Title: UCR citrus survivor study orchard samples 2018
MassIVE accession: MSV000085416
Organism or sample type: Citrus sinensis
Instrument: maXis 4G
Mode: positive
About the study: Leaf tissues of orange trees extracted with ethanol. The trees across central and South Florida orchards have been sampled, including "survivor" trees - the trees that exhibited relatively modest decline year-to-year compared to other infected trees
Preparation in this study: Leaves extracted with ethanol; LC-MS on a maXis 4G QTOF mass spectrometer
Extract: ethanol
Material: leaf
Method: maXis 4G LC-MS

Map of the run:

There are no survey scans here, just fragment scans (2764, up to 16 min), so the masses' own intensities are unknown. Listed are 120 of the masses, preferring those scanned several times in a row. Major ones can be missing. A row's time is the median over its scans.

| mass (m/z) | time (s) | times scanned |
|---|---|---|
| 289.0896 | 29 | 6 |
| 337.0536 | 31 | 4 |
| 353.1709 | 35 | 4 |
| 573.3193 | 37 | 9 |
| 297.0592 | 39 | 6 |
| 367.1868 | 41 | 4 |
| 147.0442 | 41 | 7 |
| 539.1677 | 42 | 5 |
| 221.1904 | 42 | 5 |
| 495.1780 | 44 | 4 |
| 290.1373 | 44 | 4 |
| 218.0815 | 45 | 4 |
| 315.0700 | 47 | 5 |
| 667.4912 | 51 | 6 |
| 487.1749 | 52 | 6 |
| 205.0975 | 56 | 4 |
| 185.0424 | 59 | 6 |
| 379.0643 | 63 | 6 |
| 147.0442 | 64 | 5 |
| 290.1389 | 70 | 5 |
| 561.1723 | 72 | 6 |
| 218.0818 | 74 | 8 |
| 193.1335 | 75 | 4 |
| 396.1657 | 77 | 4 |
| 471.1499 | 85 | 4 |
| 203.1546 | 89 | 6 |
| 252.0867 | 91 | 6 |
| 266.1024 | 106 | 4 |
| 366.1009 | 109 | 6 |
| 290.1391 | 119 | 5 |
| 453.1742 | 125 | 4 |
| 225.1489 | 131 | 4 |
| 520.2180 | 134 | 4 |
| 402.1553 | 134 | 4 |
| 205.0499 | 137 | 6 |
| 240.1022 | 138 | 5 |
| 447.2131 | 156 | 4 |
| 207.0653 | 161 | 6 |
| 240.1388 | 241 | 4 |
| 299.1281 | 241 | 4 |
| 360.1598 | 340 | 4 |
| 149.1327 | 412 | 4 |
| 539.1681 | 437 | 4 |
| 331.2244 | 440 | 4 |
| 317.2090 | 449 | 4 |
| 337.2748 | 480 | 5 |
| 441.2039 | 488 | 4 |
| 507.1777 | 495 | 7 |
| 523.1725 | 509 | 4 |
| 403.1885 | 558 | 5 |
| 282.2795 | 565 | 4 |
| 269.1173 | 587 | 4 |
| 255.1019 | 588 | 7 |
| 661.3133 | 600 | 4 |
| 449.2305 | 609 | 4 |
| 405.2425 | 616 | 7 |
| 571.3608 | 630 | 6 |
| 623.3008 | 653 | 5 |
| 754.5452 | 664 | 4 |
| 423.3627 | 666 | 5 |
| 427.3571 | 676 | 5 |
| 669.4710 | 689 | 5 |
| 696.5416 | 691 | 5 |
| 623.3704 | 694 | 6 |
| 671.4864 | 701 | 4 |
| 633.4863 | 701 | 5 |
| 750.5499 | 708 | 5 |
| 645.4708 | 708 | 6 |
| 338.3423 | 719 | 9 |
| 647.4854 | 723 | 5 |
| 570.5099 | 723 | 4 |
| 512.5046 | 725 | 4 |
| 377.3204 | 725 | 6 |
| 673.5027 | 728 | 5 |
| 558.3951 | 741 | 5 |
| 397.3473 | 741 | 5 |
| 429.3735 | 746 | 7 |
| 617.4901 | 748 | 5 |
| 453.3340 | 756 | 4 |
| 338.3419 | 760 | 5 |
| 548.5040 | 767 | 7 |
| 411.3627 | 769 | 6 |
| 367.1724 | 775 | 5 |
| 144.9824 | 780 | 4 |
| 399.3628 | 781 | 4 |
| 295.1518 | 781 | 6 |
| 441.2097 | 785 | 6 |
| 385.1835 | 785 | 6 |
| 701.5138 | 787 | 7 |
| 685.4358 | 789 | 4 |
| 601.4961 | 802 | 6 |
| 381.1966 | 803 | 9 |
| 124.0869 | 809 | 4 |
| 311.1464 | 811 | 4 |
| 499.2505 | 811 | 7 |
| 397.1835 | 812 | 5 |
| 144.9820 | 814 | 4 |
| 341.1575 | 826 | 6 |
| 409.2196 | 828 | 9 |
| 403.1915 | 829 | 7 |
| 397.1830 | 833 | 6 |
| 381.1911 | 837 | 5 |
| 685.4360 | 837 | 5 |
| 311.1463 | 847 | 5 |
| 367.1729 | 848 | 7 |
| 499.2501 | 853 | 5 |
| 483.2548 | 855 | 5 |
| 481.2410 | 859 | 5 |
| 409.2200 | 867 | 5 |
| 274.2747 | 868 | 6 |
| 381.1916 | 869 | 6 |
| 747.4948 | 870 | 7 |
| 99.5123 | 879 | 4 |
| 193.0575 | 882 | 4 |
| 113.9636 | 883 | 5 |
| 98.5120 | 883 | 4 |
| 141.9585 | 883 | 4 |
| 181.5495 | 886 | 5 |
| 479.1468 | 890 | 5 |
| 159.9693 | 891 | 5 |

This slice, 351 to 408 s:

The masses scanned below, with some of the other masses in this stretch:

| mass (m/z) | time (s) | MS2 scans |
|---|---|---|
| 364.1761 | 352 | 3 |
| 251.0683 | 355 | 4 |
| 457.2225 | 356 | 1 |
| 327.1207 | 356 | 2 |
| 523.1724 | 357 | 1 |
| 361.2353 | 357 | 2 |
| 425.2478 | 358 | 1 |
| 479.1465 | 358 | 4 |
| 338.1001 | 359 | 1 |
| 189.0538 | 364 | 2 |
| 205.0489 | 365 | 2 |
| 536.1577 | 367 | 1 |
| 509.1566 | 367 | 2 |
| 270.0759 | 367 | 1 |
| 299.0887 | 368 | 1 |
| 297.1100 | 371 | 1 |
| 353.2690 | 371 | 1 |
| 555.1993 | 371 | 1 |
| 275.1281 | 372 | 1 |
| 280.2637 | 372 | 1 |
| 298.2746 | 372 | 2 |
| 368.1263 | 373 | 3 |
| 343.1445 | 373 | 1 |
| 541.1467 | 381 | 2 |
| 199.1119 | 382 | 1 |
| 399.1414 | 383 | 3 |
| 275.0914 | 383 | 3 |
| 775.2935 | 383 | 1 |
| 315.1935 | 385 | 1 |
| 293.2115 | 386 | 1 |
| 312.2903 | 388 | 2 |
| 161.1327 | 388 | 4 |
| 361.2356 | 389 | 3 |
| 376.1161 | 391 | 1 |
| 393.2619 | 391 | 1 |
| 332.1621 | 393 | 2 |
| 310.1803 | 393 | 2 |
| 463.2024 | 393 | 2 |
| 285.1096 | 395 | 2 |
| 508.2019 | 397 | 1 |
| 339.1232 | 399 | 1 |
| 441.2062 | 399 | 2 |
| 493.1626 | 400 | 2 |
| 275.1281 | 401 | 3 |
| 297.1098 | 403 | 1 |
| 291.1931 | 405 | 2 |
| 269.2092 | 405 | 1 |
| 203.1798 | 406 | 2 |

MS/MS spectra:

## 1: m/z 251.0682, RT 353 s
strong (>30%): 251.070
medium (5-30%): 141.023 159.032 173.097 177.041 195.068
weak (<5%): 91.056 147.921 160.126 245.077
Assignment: No annotation.

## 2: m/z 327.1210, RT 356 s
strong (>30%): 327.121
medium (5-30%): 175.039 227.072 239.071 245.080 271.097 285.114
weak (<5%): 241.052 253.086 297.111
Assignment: Reads as metal adduct ion. Confidence 0.60.

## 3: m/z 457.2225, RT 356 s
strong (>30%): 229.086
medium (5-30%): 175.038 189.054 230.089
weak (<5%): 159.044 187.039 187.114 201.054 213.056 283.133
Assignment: Ion C26H33O7+, likely [M+H]+ of C26H32O7; structure open. Confidence 0.74.
Peak formulas, by exact mass: 283.133: C18H19O3+; 229.086: C14H13O3+; 189.054: C11H9O3+; 187.039: C11H7O3+; 175.038: C10H7O3+; 159.044: C10H7O2+

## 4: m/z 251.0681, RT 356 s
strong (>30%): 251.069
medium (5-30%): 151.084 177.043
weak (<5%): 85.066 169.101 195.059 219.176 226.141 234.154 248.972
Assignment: Tentative composition C14H12NaO3+. Possibly formed in the source.

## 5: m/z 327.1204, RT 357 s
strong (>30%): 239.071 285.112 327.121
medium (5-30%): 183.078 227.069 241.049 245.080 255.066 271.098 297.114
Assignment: Reads as metal adduct ion. Confidence 0.60.

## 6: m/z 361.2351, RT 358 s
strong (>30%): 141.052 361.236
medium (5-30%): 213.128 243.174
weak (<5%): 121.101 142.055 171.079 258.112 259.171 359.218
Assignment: Ion C20H34NaO4+, likely [M+Na]+ of C20H34O4; structure open. Confidence 0.95.
Peak formulas, by exact mass: 361.236: precursor; 243.174: C17H23O+; 141.052: C5H10NaO3+

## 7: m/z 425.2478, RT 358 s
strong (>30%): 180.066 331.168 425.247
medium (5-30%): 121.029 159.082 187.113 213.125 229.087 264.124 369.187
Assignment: No confident match or formula.

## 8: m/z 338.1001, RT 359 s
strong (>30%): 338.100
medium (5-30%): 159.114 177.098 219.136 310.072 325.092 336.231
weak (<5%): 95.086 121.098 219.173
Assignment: Ion formula C17H17NNaO5+; adduct and structure open. Another ion of the same compound would help confirm this.

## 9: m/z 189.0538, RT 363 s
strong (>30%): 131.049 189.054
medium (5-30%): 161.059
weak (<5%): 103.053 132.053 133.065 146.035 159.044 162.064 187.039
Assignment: Ion formula C11H9O3+; adduct and structure open. Confidence 1.00.
Peak formulas, by exact mass: 189.054: precursor; 161.059: C10H9O2+ (loss of CO); 159.044: C10H7O2+ (loss of CH2O); 133.065: C9H9O+ (loss of C2O2); 131.049: C9H7O+ (loss of C2H2O2)
Ranked candidates for C11H10O4 [M+H-H2O]+: 8-(hydroxymethyl)-7-methoxy-2H-chromen-2-one, COc1ccc2ccc(=O)oc2c1CO, p=0.11; not listed, p=0.89

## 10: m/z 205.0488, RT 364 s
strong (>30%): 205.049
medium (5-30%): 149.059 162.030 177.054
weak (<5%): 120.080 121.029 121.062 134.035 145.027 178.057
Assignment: Ion C11H9O4+, likely [M+H]+ of C11H8O4; structure open. Confidence 0.96.
Peak formulas, by exact mass: 205.049: precursor; 177.054: C10H9O3+ (loss of CO); 162.030: C9H6O3+•; 149.059: C9H9O2+ (loss of C2O2); 121.029: C7H5O2+ (loss of C4H4O2)
Ranked candidates for C11H8O4 [M+H]+: COC1=CC(=O)C(=O)c2cccc(O)c21 (in silico), p=0.13; 6-hydroxy-2-methoxynaphthalene-1,4-dione, COC1=CC(=O)c2cc(O)ccc2C1=O, p=0.11; 8-hydroxy-4-methoxynaphthalene-1,2-dione, COC1=CC(=O)C(=O)c2c(O)cccc21, p=0.06; COC1=CC(=O)c2c(O)cccc2C1=O, p=0.04; not listed, p=0.66

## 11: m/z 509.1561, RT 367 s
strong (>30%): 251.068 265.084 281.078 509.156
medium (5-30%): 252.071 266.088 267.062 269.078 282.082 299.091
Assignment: Ion C29H26NaO7+, likely [M+Na]+ of C29H26O7; structure open. Confidence 0.91. Likely class: Coumarins and derivatives.
Peak formulas, by exact mass: 509.156: precursor; 299.091: C17H15O5+; 281.078: C15H14NaO4+; 269.078: C14H14NaO4+; 267.062: C14H12NaO4+; 265.084: C15H14NaO3+; 251.068: C14H12NaO3+

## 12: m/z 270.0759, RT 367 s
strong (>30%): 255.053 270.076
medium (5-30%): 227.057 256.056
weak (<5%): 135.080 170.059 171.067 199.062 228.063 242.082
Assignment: Ion C15H12NO4+, likely [M+H]+ of C15H11NO4; structure open. Confidence 0.84.
Peak formulas, by exact mass: 270.076: precursor; 255.053: C14H9NO4+•; 227.057: C13H9NO3+•; 170.059: C11H8NO+

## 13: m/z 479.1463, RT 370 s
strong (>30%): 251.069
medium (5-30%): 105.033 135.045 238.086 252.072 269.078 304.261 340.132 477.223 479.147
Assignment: Ion formula C28H24NaO6+; adduct and structure open. This scan alone may not settle the call. Confidence 0.97.
Peak formulas, by exact mass: 479.147: precursor; 269.078: C14H14NaO4+; 251.069: C14H12NaO3+; 135.045: C8H7O2+; 105.033: C7H5O+

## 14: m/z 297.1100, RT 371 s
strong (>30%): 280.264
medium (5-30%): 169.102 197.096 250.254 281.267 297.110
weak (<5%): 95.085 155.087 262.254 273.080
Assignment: Ion formula C16H18NaO4+; adduct and structure open. Another ion of the same compound would help confirm this. Some main peaks are unassigned, so the spectrum may be mixed.

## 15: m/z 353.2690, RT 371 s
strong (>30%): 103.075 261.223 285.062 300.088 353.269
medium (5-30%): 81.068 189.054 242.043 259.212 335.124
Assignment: Ion formula C21H37O4+; adduct and structure open. This scan alone may not settle the call.

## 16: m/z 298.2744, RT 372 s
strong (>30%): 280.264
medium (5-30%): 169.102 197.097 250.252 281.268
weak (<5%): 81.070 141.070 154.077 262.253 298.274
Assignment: Tentatively the lipid SPB 18:2;O2 (C18H35NO2, [M+H]+). Confidence 0.58.
Peak formulas, by exact mass: 298.274: precursor; 280.264: C18H34NO+ (loss of H2O); 250.252: C17H32N+ (loss of CH4O2)

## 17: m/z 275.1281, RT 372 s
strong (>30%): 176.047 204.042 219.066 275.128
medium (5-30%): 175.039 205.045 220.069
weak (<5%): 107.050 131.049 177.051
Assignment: [M+H]+ of C16H18O4. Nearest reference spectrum O-Methylcedrelopsin, COc1cc2ccc(=O)oc2c(CC=C(C)C)c1OC; the fit is partial, so an isomer is as likely. Class: Phenylpropanoids and polyketides > Coumarins and derivatives.
Peak formulas, by exact mass: 275.128: precursor; 219.066: C12H11O4+ (loss of C4H8); 204.042: C11H8O4+•; 176.047: C10H8O3+•

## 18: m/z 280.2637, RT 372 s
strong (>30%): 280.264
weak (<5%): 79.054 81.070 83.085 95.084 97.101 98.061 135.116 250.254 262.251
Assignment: Ion formula C18H34NO+; adduct and structure open.

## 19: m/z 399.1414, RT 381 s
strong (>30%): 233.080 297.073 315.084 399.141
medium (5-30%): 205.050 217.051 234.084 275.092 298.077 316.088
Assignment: Ion formula C20H24NaO7+; adduct and structure open. This scan alone may not settle the call. Confidence 0.93.
Peak formulas, by exact mass: 399.141: precursor; 315.084: C15H16NaO6+ (loss of C5H8O); 297.073: C15H14NaO5+; 275.092: C15H15O5+; 233.080: C13H13O4+

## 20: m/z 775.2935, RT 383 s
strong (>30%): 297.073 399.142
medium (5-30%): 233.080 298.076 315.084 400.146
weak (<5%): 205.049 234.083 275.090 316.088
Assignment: Ion formula C40H48NaO14+; adduct and structure open. Confidence 0.92. Likely class: Coumarins and derivatives.
Peak formulas, by exact mass: 315.084: C15H16NaO6+; 297.073: C15H14NaO5+; 275.090: C13H16NaO5+; 233.080: C13H13O4+

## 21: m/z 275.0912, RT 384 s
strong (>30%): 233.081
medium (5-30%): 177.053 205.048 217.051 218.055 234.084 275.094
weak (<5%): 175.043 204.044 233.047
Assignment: Tentative composition C15H15O5+. The call may need more than this one scan. Confidence 0.59.
Peak formulas, by exact mass: 275.094: precursor; 233.081: C13H13O4+ (loss of C2H2O); 205.048: C11H9O4+ (loss of C4H6O)
Ranked candidates for C15H14O5 [M+H]+: CC(=O)CC(=O)c1c(C)cc2cc(O)cc(O)c2c1O, p=0.09; 3,6,9-trihydroxy-3,7-dimethyl-2H-benzo[f]chromen-1-one, Cc1cc(O)cc2c3c(cc(O)c12)OC(C)(O)CC3=O, p=0.03; not listed, p=0.88

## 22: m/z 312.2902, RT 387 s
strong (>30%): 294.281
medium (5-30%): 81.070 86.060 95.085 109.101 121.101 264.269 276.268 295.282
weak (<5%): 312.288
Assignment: Ion formula C19H38NO2+; adduct and structure open.

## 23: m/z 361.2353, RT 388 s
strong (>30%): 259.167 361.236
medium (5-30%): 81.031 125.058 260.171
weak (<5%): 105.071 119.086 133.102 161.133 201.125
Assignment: Ion C20H34NaO4+, likely [M+Na]+ of C20H34O4; structure open. Confidence 0.97. Likely class: Prenol lipids.
Peak formulas, by exact mass: 361.236: precursor; 259.167: C15H24NaO2+; 201.125: C12H18NaO+; 161.133: C12H17+; 125.058: C5H10NaO2+; 119.086: C9H11+; 105.071: C8H9+; 81.031: C3H6NaO+

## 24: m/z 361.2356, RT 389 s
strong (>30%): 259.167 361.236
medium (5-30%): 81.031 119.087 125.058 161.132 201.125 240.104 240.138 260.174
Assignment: Ion C20H34NaO4+, likely [M+Na]+ of C20H34O4; structure open. Confidence 0.92. Likely class: Prenol lipids.
Peak formulas, by exact mass: 361.236: precursor; 259.167: C15H24NaO2+; 201.125: C12H18NaO+; 161.132: C12H17+; 81.031: C3H6NaO+

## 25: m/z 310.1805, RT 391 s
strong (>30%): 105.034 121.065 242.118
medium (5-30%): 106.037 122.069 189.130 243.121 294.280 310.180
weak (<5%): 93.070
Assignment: Ion formula C20H24NO2+; adduct and structure open. Confidence 1.00. Likely class: Benzene and substituted derivatives.
Peak formulas, by exact mass: 310.180: precursor; 242.118: C15H16NO2+ (loss of C5H8); 121.065: C8H9O+; 105.034: C7H5O+

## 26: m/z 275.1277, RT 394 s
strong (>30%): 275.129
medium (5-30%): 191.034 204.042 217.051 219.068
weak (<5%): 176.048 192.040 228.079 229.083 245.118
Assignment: Ion C16H19O4+, likely [M+H]+ of C16H18O4; structure open.

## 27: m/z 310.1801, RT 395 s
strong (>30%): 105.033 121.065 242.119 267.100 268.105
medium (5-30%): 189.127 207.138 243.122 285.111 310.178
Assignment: Ion formula C20H24NO2+; adduct and structure open.

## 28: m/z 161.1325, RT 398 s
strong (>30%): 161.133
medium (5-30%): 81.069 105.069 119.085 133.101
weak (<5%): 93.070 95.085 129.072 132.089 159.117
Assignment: Ion formula C12H17+; adduct and structure open. Confidence 0.99.
Peak formulas, by exact mass: 161.133: precursor; 133.101: C10H13+ (loss of C2H4); 119.085: C9H11+ (loss of C3H6); 105.069: C8H9+ (loss of C4H8); 95.085: C7H11+ (loss of C5H6); 93.070: C7H9+ (loss of C5H8); 81.069: C6H9+ (loss of C6H8)

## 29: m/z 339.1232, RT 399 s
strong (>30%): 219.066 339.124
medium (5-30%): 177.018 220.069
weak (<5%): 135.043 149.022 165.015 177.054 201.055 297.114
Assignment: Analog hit: Isobavachromene | CC1(C)C=Cc2c(ccc(C(=O)C=Cc3ccc(O)cc3)c2O)O1 | [M+H]+ | delta +15.9949 | +O. That gives C20H18O5 ([M+H]+). Reads as an extra oxygen (hydroxylated or oxidized form). The scaffold is a hypothesis.
Peak formulas, by exact mass: 339.124: precursor; 219.066: C12H11O4+; 201.055: C12H9O3+; 177.054: C10H9O3+; 177.018: C9H5O4+; 149.022: C8H5O3+; 135.043: C8H7O2+

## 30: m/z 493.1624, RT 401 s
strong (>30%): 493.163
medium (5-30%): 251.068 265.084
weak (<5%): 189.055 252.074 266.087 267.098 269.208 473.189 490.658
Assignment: Ion C29H26NaO6+, likely [M+Na]+ of C29H26O6; structure open. Confidence 0.82.
Peak formulas, by exact mass: 493.163: precursor; 267.098: C15H16NaO3+; 251.068: C14H12NaO3+; 189.055: C11H9O3+

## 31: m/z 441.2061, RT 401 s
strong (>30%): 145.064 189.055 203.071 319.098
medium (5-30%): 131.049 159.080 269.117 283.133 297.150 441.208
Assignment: Likely calcium adduct ion: CaC17H39NO7S+. Confidence 0.61.

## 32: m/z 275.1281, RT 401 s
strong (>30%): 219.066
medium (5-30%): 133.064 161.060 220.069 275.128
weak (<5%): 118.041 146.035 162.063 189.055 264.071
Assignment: Ion C16H19O4+, likely [M+H]+ of C16H18O4; structure open. Confidence 0.92.
Peak formulas, by exact mass: 275.128: precursor; 219.066: C12H11O4+ (loss of C4H8); 161.060: C10H9O2+; 133.064: C9H9O+
Ranked candidates for C16H18O4 [M+H]+: Coumurrayin, COc1cc(OC)c2ccc(=O)oc2c1CC=C(C)C, p=0.12; not listed, p=0.88

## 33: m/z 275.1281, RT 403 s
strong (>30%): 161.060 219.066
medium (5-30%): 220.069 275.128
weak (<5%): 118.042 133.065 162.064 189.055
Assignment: Ion C16H19O4+, likely [M+H]+ of C16H18O4; structure open. Confidence 0.92. Likely class: Coumarins and derivatives.
Peak formulas, by exact mass: 275.128: precursor; 219.066: C12H11O4+ (loss of C4H8); 189.055: C11H9O3+ (loss of C5H10O); 161.060: C10H9O2+; 133.065: C9H9O+
Ranked candidates for C16H18O4 [M+H]+: Coumurrayin, COc1cc(OC)c2ccc(=O)oc2c1CC=C(C)C, p=0.12; not listed, p=0.88

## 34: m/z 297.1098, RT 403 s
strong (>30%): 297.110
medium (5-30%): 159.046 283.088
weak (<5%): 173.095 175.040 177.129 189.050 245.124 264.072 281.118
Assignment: Appears at about the same time as scan 26, and together they fit one molecule, C16H18O4, as [M+H]+ there and [M+Na]+ here. So this ion is probably C16H18NaO4+.

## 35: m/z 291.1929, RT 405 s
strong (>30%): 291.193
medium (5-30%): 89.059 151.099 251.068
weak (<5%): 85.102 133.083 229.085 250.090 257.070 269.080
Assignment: Low-mass fragments fit 89.059 C4H9O2+, 85.102 C6H13+. Possible markers: 89.059 (polyethylene glycol unit).

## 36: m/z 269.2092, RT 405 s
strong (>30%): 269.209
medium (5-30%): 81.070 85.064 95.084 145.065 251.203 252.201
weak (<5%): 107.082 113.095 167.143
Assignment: Low-mass fragments fit 167.143 C11H19O+, 81.070 C6H9+.

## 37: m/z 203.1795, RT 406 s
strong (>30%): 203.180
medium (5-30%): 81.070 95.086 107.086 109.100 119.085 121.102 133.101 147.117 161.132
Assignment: Ion formula C15H23+; adduct and structure open. Confidence 1.00.
Peak formulas, by exact mass: 203.180: precursor; 161.132: C12H17+ (loss of C3H6); 147.117: C11H15+ (loss of C4H8); 133.101: C10H13+ (loss of C5H10); 119.085: C9H11+ (loss of C6H12); 109.100: C8H13+ (loss of C7H10); 107.086: C8H11+ (loss of C7H12); 95.086: C7H11+; 81.070: C6H9+

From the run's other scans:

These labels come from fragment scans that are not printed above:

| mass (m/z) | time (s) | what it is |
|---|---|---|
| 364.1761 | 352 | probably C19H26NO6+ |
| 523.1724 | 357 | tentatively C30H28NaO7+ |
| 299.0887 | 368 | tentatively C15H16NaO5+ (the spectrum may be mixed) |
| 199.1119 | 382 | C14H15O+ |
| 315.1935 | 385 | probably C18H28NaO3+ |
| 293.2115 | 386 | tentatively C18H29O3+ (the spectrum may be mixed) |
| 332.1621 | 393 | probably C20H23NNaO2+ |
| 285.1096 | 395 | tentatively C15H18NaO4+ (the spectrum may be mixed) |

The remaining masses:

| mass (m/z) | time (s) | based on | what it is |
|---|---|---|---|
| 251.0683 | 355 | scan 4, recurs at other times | tentatively C14H12NaO3+ (perhaps background, or a peak's tail) |
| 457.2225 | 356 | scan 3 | probably C26H32O7 [M+H]+ |
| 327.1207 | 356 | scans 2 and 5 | probably a metal adduct ion |
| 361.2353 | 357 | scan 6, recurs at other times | probably C20H34O4 [M+Na]+ (perhaps background, or a peak's tail) |
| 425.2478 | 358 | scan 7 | no label |
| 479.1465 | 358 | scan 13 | probably C28H24NaO6+ |
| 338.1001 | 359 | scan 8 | probably C17H17NNaO5+ |
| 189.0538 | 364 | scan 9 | C11H9O3+ |
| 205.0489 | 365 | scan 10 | probably C11H8O4 [M+H]+ |
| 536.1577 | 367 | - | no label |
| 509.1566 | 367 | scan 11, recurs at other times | probably C29H26O7 [M+Na]+ (perhaps background, or a peak's tail) |
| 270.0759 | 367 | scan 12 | probably C15H11NO4 [M+H]+ |
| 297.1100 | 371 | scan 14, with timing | probably [M+Na]+ of the molecule that gives 275.1281 (tentatively O-Methylcedrelopsin or an isomer) |
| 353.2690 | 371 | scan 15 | probably C21H37O4+ |
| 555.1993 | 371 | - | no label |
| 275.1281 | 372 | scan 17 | tentatively O-Methylcedrelopsin or an isomer, C16H18O4 [M+H]+ |
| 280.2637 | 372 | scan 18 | probably C18H34NO+ |
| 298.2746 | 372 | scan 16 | tentatively SPB 18:2;O2, C18H35NO2 [M+H]+ |
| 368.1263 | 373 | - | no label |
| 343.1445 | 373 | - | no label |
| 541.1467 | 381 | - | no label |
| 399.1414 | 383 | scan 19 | probably C20H24NaO7+ |
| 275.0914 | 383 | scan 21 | tentatively C15H15O5+ |
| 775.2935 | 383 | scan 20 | C40H48NaO14+ |
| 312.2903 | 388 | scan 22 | probably C19H38NO2+ |
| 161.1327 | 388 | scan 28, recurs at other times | C12H17+ (perhaps background, or a peak's tail) |
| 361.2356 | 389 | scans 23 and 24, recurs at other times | probably C20H34O4 [M+Na]+ (perhaps background, or a peak's tail) |
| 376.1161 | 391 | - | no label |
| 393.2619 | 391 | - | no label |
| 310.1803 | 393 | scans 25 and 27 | C20H24NO2+ |
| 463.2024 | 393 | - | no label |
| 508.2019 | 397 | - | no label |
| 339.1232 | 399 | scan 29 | probably C20H18O5 [M+H]+ |
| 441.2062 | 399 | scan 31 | probably a calcium adduct ion |
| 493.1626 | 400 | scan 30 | probably C29H26O6 [M+Na]+ |
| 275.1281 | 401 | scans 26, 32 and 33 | probably C16H18O4 [M+H]+ |
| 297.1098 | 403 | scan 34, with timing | probably [M+Na]+ of the molecule that gives 275.1281 (C16H18O4) |
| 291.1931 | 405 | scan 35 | no label |
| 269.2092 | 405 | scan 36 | no label |
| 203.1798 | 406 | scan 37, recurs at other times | C15H23+ (perhaps background, or a peak's tail) |

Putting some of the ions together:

- At 372 s, 2 masses probably come from one molecule, tentatively O-Methylcedrelopsin or an isomer (C16H18O4): 275.1281 [M+H]+ and 297.1100 [M+Na]+.
- At 401 s, 2 masses probably come from one molecule, C16H18O4: 275.1281 [M+H]+ and 297.1098 [M+Na]+.